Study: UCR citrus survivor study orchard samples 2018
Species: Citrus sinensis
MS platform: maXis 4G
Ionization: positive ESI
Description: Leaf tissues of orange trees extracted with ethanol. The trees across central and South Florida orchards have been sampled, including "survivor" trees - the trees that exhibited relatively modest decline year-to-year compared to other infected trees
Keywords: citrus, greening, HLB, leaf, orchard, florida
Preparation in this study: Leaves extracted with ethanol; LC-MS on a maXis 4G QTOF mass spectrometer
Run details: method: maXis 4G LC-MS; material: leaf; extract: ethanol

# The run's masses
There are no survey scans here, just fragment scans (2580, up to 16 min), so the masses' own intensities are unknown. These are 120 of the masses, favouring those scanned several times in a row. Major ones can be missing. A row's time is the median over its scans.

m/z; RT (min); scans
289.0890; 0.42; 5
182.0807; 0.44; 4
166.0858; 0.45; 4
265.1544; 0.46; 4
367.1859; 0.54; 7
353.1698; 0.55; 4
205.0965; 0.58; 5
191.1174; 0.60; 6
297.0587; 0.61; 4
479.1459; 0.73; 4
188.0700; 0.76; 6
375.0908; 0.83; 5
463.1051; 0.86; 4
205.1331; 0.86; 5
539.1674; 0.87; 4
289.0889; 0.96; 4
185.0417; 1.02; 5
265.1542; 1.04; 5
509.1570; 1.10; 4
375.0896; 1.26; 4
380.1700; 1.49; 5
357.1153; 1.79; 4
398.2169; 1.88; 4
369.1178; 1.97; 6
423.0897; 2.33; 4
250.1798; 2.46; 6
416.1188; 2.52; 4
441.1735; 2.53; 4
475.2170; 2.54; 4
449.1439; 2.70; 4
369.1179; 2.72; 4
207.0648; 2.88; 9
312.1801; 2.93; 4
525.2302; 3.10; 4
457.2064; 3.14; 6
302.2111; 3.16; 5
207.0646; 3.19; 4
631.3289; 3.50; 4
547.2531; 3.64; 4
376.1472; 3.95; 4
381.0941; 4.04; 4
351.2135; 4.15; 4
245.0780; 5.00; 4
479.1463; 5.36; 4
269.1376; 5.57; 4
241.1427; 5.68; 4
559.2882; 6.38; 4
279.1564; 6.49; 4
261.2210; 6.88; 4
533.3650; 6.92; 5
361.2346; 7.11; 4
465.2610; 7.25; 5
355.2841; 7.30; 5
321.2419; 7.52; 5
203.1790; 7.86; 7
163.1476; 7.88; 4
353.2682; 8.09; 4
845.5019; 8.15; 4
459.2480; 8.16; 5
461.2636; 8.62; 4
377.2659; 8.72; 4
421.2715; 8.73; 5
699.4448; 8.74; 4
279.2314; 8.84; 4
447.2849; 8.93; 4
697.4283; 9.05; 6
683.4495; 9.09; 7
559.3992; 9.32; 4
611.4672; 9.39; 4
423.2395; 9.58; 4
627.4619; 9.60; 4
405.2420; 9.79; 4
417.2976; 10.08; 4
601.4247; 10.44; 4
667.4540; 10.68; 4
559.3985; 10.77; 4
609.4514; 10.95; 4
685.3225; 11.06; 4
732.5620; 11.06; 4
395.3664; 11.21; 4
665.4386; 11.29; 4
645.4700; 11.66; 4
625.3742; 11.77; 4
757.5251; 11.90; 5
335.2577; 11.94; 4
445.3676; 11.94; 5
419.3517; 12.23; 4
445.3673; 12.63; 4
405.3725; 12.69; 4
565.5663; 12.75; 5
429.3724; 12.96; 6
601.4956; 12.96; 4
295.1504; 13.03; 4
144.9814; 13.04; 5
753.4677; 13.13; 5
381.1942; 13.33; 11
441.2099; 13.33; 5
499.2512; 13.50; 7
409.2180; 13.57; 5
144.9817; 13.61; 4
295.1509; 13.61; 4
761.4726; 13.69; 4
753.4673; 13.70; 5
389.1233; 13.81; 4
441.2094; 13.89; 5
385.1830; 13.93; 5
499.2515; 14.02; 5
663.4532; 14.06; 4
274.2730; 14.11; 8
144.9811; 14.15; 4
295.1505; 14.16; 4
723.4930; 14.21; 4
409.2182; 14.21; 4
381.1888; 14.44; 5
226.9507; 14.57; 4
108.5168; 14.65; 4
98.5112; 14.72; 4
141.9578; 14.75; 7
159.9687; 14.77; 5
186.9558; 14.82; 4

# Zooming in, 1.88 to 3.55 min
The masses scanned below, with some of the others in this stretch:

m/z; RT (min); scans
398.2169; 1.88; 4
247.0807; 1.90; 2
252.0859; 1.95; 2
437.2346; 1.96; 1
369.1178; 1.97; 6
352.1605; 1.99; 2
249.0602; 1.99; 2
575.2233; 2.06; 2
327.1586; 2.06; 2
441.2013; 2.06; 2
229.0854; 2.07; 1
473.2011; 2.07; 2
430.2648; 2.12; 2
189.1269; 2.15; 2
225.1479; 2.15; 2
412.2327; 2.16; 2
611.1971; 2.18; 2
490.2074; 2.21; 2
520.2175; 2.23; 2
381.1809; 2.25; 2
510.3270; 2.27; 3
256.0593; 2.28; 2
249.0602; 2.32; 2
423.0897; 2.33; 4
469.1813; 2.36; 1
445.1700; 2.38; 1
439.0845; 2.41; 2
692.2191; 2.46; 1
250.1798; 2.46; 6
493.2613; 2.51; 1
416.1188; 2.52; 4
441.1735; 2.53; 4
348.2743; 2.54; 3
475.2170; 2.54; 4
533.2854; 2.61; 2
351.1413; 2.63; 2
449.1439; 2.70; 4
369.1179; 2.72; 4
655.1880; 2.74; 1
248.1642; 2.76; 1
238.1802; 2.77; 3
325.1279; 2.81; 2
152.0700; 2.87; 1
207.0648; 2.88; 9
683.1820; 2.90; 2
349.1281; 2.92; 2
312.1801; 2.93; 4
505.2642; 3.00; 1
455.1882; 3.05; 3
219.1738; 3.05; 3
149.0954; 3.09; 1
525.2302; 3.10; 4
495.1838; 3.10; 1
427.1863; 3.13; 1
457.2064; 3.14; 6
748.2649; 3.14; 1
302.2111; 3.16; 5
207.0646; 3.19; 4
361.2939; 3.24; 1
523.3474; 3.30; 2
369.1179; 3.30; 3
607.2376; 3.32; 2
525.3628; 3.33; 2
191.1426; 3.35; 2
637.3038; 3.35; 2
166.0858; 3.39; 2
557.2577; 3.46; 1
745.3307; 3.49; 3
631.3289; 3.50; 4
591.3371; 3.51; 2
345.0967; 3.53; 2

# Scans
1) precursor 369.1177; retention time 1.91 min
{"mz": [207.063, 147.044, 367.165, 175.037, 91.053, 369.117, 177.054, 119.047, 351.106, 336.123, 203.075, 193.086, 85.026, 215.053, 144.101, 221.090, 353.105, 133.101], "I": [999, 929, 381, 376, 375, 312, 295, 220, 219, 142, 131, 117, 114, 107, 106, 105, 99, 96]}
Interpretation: C17H21O9+; most likely C17H20O9 as [M+H]+. No structure assigned. A better scan would help confirm this. (p = 0.78).
Fragment ions: m/z 91.053 C7H7+ | m/z 133.101 C10H13+ | m/z 147.044 C9H7O2+ | m/z 175.037 C10H7O3+ (C7H14O6 lost) | m/z 177.054 C10H9O3+ (C7H12O6 lost) | m/z 193.086 C11H13O3+ (C6H8O6 lost) | m/z 215.053 C9H11O6+ (C8H10O3 lost) | m/z 351.106 C17H19O8+ (H2O lost) | m/z 369.117 precursor

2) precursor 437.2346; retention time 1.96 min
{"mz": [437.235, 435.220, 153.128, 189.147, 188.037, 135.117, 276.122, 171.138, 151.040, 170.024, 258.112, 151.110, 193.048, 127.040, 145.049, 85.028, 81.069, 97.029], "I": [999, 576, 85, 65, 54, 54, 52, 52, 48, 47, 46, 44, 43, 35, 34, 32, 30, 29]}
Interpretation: Small ions: 171.138 C10H19O2+, 135.117 C10H15+, 85.028 C4H5O2+, 81.069 C6H9+.

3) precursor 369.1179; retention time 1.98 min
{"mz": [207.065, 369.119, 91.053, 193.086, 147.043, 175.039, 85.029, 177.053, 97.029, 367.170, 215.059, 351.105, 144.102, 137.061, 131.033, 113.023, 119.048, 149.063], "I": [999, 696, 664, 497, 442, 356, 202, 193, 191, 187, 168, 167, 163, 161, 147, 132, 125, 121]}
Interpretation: C17H21O9+; most likely C17H20O9 as [M+H]+. No structure assigned. A better scan would help confirm this. (p = 0.78).
Fragment ions: m/z 85.029 C4H5O2+ | m/z 91.053 C7H7+ | m/z 113.023 C5H5O3+ | m/z 119.048 C8H7O+ | m/z 131.033 C5H7O4+ | m/z 147.043 C9H7O2+ | m/z 207.065 C11H11O4+ (C6H10O5 lost) | m/z 351.105 C17H19O8+ (H2O lost) | m/z 369.119 precursor

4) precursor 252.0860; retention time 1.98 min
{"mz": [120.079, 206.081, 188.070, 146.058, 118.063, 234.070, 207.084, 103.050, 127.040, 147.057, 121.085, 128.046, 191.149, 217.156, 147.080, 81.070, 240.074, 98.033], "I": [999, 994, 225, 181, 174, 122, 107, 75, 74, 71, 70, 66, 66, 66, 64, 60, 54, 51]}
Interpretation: [M+H]+ of C12H13NO5; best candidate, uncertain: n-carboxyacetyl-d-phenylalanine, O=C(O)CC(=O)NC(Cc1ccccc1)C(=O)O. A better scan would help confirm this. (p = 0.63).
Structure candidates for C12H13NO5 [M+H]+, most likely first: n-carboxyacetyl-d-phenylalanine, O=C(O)CC(=O)NC(Cc1ccccc1)C(=O)O (0.63) | none of these (0.37)
Fragment ions: m/z 81.070 C6H9+ (C6H5NO5 lost) | m/z 120.079 C8H10N+ (C4H4O5 lost) | m/z 147.080 C10H11O+ (C2H3NO4 lost) | m/z 188.070 C11H10NO2+ (CH2O2 + H2O lost) | m/z 206.081 C11H12NO3+ (CH2O2 lost)

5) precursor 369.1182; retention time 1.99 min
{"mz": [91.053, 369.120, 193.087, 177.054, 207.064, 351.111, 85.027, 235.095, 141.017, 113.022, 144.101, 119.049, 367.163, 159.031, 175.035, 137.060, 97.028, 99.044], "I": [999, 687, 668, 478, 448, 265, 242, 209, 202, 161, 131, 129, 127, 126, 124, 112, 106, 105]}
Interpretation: Mass differences fit C6H10O5 to 207.064. Candidate ion formulas, none certain: C18H17N4O5+ 0.57. Top candidate: [M+H]+ of C18H16N4O5. If C18H17N4O5+: assigned product ions: 207.064 C11H11O4+, 177.054 C10H9O3+, 175.035 C5H7N2O5+, 141.017 C6H5O4+, 137.060 C8H9O2+, 119.049 C8H7O+, 113.022 C5H5O3+, 99.044 C5H7O2+, 97.028 C5H5O2+, 91.053 C7H7+, 85.027 C4H5O2+.

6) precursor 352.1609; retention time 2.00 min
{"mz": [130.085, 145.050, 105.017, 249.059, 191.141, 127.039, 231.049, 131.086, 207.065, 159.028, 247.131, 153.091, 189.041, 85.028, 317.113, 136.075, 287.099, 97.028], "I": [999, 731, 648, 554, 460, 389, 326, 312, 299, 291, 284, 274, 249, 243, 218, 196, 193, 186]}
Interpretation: Ion formula C14H26NO9+; adduct and structure open. A better scan would help confirm this. (p = 0.96).
Fragment ions: m/z 85.028 C4H5O2+ | m/z 97.028 C5H5O2+ | m/z 105.017 C3H5O4+ | m/z 127.039 C6H7O3+ | m/z 153.091 C9H13O2+ (C5H13NO7 lost) | m/z 159.028 C6H7O5+ (C8H19NO4 lost) | m/z 189.041 C10H7NO3+• | m/z 207.065 C11H11O4+ | m/z 249.059 C9H13O8+ (C5H13NO lost) | m/z 287.099 C12H17NO7+•

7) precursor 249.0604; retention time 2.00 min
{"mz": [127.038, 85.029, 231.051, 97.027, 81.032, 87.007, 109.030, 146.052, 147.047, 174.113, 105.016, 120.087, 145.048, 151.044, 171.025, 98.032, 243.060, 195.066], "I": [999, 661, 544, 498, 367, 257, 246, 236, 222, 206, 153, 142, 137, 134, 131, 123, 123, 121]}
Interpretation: Tentative composition C9H13O8+.

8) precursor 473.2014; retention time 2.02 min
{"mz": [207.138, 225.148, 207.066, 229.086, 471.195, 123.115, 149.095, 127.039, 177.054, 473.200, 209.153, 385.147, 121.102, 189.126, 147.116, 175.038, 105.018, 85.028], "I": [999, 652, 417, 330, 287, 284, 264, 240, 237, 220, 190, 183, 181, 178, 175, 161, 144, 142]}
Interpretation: C22H33O11+; most likely C22H32O11 as [M+H]+. No structure assigned. (p = 0.89).
Fragment ions: m/z 85.028 C4H5O2+ | m/z 105.018 C3H5O4+ | m/z 121.102 C9H13+ | m/z 127.039 C6H7O3+ | m/z 147.116 C11H15+ | m/z 149.095 C10H13O+ | m/z 175.038 C10H7O3+ | m/z 177.054 C10H9O3+ | m/z 189.126 C13H17O+ | m/z 207.138 C13H19O2+ | m/z 209.153 C13H21O2+ | m/z 225.148 C13H21O3+ | m/z 229.086 C14H13O3+ | m/z 385.147 C18H25O9+ (C4H8O2 lost)

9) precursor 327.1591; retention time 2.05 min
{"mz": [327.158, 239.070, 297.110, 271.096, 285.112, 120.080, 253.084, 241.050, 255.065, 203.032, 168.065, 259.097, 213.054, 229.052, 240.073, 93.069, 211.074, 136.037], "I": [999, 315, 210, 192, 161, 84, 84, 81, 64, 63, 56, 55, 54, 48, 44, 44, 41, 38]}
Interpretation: Mass differences fit C3H6 to 285.112, C4H8 to 271.096. Small ions: 120.080 C8H10N+, 93.069 C7H9+.

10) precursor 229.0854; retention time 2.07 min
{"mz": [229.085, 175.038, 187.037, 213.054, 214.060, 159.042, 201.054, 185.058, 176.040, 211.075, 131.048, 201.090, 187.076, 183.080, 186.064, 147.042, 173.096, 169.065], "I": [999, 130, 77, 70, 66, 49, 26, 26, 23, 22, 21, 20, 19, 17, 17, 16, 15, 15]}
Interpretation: C14H13O3+; most likely C14H12O3 as [M+H]+. No structure assigned. A better scan would help confirm this. (p = 0.82).
Fragment ions: m/z 169.065 C12H9O+ (C2H4O2 lost) | m/z 173.096 C12H13O+ (C2O2 lost) | m/z 175.038 C10H7O3+ (C4H6 lost) | m/z 183.080 C13H11O+ (CH2O2 lost) | m/z 201.054 C12H9O3+ (C2H4 lost) | m/z 201.090 C13H13O2+ (CO lost) | m/z 211.075 C14H11O2+ (H2O lost) | m/z 213.054 C13H9O3+ (CH4 lost) | m/z 229.085 precursor

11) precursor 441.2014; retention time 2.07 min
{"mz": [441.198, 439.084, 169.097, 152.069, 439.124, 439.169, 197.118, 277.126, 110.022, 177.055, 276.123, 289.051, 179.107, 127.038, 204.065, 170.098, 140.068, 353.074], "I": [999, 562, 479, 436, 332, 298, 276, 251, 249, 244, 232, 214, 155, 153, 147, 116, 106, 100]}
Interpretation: Tentative composition C24H29N2O6+. A better scan would help confirm this.

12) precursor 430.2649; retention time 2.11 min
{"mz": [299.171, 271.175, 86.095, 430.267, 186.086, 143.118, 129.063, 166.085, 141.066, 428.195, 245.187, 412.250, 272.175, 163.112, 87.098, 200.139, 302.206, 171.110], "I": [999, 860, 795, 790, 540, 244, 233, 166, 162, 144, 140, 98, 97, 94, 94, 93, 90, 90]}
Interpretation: Small ions: 143.118 C7H15N2O+, 86.095 C5H12N+. Candidate ion formulas, none certain: C19H36N5O6+ 0.26.

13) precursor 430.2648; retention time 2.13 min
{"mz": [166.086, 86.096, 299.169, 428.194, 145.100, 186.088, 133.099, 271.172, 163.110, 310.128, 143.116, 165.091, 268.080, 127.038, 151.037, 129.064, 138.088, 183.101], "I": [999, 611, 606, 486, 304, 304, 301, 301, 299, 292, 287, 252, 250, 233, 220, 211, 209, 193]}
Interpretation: C19H36N5O6+; most likely C19H35N5O6 as [M+H]+. No structure assigned. A better scan would help confirm this. (p = 0.92).
Fragment ions: m/z 86.096 C5H12N+ | m/z 127.038 C6H7O3+ | m/z 138.088 C3H12N3O3+ | m/z 145.100 C11H13+ | m/z 151.037 C6H5N3O2+• | m/z 163.110 C9H13N3+• | m/z 165.091 C10H13O2+ | m/z 166.086 C9H12NO2+ | m/z 183.101 C10H15O3+ | m/z 299.169 C13H23N4O4+ (C6H13NO2 lost)

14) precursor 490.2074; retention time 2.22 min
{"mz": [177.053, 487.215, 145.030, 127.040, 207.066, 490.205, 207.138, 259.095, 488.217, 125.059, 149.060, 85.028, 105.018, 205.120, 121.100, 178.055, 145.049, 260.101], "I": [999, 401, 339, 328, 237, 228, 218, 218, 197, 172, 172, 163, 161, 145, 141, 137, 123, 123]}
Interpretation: C25H32NO9+; most likely C25H31NO9 as [M+H]+. No structure assigned. A better scan would help confirm this. (p = 0.78).
Structure candidates for C25H31NO9 [M+H]+, most likely first: CNCCc1ccc(OC2OC(COC(=O)C=Cc3ccc(O)c(OC)c3)C(O)C(O)C2O)cc1 (in silico) (0.13) | none of these (0.87)
Fragment ions: m/z 85.028 C4H5O2+ | m/z 105.018 C3H5O4+ | m/z 121.100 C9H13+ | m/z 125.059 C7H9O2+ | m/z 145.049 C6H9O4+ | m/z 177.053 C10H9O3+ | m/z 205.120 C13H17O2+ | m/z 207.066 C14H9NO+• | m/z 207.138 C13H19O2+ | m/z 259.095 C15H15O4+ | m/z 490.205 precursor

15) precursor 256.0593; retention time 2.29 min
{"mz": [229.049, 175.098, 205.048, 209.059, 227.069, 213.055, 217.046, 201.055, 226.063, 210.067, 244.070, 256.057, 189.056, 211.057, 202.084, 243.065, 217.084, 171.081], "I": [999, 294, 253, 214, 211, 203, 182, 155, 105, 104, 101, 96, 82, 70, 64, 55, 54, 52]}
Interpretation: Tentative composition C9H11ClN5O2+.

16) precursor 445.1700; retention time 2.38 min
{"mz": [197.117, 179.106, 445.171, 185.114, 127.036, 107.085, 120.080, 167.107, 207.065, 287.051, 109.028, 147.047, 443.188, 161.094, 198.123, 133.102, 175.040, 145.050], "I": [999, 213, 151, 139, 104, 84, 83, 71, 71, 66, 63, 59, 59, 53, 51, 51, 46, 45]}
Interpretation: C20H29O11+; most likely C20H28O11 as [M+H]+. No structure assigned. A better scan would help confirm this. (p = 0.75).
Fragment ions: m/z 107.085 C8H11+ | m/z 109.028 C6H5O2+ | m/z 179.106 C11H15O2+ | m/z 197.117 C11H17O3+ | m/z 445.171 precursor

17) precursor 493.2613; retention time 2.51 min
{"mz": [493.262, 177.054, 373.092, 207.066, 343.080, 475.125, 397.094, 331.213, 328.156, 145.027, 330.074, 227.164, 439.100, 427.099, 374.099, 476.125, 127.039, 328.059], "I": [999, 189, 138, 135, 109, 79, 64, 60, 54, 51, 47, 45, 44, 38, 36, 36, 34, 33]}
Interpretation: Small ions: 127.039 C6H7O3+.

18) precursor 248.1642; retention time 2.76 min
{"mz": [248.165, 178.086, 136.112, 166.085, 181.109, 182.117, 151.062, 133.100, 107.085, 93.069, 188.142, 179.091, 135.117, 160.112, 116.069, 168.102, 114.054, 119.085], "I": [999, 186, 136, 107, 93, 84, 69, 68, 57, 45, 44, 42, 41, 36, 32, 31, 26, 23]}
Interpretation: C15H22NO2+; most likely C15H21NO2 as [M+H]+. No structure assigned. (p = 0.90).
Fragment ions: m/z 93.069 C7H9+ (C8H13NO2 lost) | m/z 107.085 C8H11+ (C7H11NO2 lost) | m/z 114.054 C5H8NO2+ (C10H14 lost) | m/z 116.069 C5H10NO2+ (C10H12 lost) | m/z 119.085 C9H11+ (C6H11NO2 lost) | m/z 133.100 C10H13+ (C5H9NO2 lost) | m/z 135.117 C10H15+ (C5H7NO2 lost) | m/z 136.112 C9H14N+ (C6H8O2 lost) | m/z 151.062 C8H9NO2+• | m/z 160.112 C11H14N+ (C4H8O2 lost) | m/z 166.085 C9H12NO2+ (C6H10 lost) | m/z 168.102 C9H14NO2+ (C6H8 lost) | m/z 178.086 C10H12NO2+ (C5H10 lost) | m/z 181.109 C10H15NO2+• | m/z 182.117 C10H16NO2+ (C5H6 lost) | m/z 188.142 C13H18N+ (C2H4O2 lost) | m/z 248.165 precursor

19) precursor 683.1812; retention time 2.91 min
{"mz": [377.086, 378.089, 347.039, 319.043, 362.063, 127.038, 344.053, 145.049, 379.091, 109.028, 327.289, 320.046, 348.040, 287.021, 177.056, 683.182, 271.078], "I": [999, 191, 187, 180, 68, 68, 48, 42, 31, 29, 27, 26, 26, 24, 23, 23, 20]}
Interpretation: C30H35O18+; most likely C30H34O18 as [M+H]+. No structure assigned. (p = 0.94).
Fragment ions: m/z 127.038 C6H7O3+ | m/z 145.049 C6H9O4+ | m/z 319.043 C15H11O8+ | m/z 347.039 C16H11O9+ | m/z 377.086 C18H17O9+ | m/z 683.182 precursor

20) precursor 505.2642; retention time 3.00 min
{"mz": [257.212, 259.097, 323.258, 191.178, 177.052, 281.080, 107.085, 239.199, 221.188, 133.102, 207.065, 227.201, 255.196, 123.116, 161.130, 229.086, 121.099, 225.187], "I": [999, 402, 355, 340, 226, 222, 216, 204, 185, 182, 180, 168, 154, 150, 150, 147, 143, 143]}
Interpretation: Small ions: 123.116 C9H15+, 107.085 C8H11+.

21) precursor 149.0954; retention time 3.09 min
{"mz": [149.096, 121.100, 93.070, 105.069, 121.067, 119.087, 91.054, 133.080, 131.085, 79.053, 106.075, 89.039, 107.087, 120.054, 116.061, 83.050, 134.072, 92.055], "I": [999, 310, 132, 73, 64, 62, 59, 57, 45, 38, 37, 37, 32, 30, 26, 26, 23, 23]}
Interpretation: Ion formula C10H13O+; adduct and structure open. (p = 1.00).
Fragment ions: m/z 79.053 C6H7+ (C4H6O lost) | m/z 89.039 C7H5+ (C3H8O lost) | m/z 91.054 C7H7+ (C3H6O lost) | m/z 93.070 C7H9+ (C3H4O lost) | m/z 105.069 C8H9+ (C2H4O lost) | m/z 121.100 C9H13+ (CO lost) | m/z 131.085 C10H11+ (H2O lost) | m/z 149.096 precursor

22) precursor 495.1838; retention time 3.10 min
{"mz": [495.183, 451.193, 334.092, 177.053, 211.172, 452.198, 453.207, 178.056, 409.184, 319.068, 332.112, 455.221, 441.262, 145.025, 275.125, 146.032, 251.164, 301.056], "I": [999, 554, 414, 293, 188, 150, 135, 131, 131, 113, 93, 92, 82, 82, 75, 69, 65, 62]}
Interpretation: Tentative composition C22H32NaO11+. A better scan would help confirm this.

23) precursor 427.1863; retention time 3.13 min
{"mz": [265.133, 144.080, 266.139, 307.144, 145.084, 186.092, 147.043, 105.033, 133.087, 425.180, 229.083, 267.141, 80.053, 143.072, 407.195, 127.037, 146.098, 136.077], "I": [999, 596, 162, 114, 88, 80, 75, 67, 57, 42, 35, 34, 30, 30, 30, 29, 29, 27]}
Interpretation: C23H27N2O6+; most likely C23H26N2O6 as [M+H]+. No structure assigned. (p = 0.93).
Structure candidates for C23H26N2O6 [M+H]+, most likely first: O=C(NCCc1cn(C2OC(CO)C(O)C(O)C2O)c2ccccc12)c1ccccc1 (in silico) (0.23) | none of these (0.77)
Fragment ions: m/z 105.033 C7H5O+ | m/z 144.080 C10H10N+ | m/z 147.043 C9H7O2+ | m/z 265.133 C17H17N2O+ (C6H10O5 lost) | m/z 307.144 C19H19N2O2+ (C4H8O4 lost)

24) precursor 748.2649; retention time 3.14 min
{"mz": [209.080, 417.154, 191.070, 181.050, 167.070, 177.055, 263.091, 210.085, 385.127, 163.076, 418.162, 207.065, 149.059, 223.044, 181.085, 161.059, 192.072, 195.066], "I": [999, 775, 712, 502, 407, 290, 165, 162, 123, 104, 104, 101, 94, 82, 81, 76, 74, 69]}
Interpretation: Small ions: 167.070 C9H11O3+.

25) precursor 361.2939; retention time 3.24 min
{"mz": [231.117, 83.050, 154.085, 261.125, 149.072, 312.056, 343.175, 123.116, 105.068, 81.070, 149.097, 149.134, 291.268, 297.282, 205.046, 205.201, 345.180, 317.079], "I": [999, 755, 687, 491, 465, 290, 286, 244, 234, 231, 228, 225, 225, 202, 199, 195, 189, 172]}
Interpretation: Small ions: 123.116 C9H15+, 81.070 C6H9+.

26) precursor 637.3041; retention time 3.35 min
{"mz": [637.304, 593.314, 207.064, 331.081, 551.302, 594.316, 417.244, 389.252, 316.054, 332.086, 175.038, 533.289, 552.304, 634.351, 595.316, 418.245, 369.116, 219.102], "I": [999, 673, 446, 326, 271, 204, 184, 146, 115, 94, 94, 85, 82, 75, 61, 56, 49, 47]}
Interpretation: Mass differences fit CO2 to 593.314, C3H2O3 to 551.302.

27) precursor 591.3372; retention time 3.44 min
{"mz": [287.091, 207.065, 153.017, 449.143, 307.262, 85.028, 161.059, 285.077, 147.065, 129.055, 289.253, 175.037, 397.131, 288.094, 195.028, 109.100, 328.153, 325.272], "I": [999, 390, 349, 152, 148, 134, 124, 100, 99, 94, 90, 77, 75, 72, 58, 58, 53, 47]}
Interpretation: Small ions: 129.055 C6H9O3+, 85.028 C4H5O2+.

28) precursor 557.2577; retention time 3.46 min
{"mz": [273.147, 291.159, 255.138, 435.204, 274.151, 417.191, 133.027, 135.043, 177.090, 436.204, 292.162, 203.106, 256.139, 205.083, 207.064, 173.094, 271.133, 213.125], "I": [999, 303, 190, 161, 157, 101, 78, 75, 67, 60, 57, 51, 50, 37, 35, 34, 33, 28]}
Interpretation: C27H41O12+; most likely C27H40O12 as [M+H]+. No structure assigned. (p = 0.93).
Fragment ions: m/z 133.027 C8H5O2+ | m/z 135.043 C8H7O2+ | m/z 177.090 C11H13O2+ | m/z 203.106 C13H15O2+ | m/z 273.147 C17H21O3+ | m/z 291.159 C17H23O4+

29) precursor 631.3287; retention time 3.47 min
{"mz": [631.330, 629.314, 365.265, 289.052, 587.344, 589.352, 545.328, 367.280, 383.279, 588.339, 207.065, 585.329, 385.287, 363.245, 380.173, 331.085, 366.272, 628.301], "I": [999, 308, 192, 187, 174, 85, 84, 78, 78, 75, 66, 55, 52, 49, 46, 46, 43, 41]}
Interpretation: C29H52NaO13+; most likely C29H52O13 as [M+Na]+. No structure assigned.

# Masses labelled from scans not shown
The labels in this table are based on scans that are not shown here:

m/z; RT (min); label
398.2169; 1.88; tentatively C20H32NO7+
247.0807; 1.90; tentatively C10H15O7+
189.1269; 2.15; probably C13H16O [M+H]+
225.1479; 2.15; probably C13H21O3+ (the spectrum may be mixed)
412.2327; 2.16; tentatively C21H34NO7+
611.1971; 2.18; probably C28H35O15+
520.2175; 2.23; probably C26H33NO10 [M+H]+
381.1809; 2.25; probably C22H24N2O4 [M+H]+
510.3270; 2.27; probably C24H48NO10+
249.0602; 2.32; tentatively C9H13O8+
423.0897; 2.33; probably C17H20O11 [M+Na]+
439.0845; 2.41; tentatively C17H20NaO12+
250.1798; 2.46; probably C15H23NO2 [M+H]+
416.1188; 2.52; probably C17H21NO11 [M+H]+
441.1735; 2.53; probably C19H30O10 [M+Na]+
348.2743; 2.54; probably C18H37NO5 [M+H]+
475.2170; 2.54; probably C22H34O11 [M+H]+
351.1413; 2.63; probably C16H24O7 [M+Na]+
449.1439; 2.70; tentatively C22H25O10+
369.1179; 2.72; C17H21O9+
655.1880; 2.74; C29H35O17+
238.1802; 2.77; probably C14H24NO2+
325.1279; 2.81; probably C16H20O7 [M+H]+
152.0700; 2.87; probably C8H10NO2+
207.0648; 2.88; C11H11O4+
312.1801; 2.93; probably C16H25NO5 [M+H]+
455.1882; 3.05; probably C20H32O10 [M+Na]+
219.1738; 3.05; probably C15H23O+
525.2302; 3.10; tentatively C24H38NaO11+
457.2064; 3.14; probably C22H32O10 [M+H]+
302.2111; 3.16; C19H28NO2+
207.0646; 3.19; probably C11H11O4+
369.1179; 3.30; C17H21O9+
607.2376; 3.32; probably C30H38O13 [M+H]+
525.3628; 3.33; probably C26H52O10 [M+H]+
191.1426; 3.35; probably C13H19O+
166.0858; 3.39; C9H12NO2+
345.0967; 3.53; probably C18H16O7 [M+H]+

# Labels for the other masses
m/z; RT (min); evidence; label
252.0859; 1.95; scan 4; tentatively n-carboxyacetyl-d-phenylalanine, C12H13NO5 [M+H]+
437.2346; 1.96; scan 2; not assigned
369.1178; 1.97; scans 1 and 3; probably C17H20O9 [M+H]+
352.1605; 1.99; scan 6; probably C14H26NO9+
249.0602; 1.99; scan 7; tentatively C9H13O8+
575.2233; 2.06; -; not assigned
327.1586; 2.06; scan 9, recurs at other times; not assigned (perhaps background, or a peak's tail)
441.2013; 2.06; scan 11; tentatively C24H29N2O6+
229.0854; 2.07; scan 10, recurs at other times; probably C14H12O3 [M+H]+ (perhaps background, or a peak's tail)
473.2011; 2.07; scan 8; probably C22H32O11 [M+H]+
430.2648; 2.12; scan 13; probably C19H35N5O6 [M+H]+
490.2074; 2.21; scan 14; probably C25H31NO9 [M+H]+
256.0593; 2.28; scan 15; tentatively C9H11ClN5O2+
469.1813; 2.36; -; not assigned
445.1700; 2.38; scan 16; probably C20H28O11 [M+H]+
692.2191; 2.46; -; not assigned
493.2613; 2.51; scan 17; not assigned
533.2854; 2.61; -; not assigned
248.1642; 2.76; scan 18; probably C15H21NO2 [M+H]+
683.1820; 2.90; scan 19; probably C30H34O18 [M+H]+
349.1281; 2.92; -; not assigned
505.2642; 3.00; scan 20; not assigned
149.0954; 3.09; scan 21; C10H13O+
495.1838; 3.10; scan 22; tentatively C22H32NaO11+
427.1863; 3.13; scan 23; probably C23H26N2O6 [M+H]+
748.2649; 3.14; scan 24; not assigned
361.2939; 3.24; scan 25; not assigned
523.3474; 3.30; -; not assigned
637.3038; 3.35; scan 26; not assigned
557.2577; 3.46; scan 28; probably C27H40O12 [M+H]+
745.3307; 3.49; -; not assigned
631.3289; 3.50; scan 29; probably C29H52O13 [M+Na]+
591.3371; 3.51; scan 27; not assigned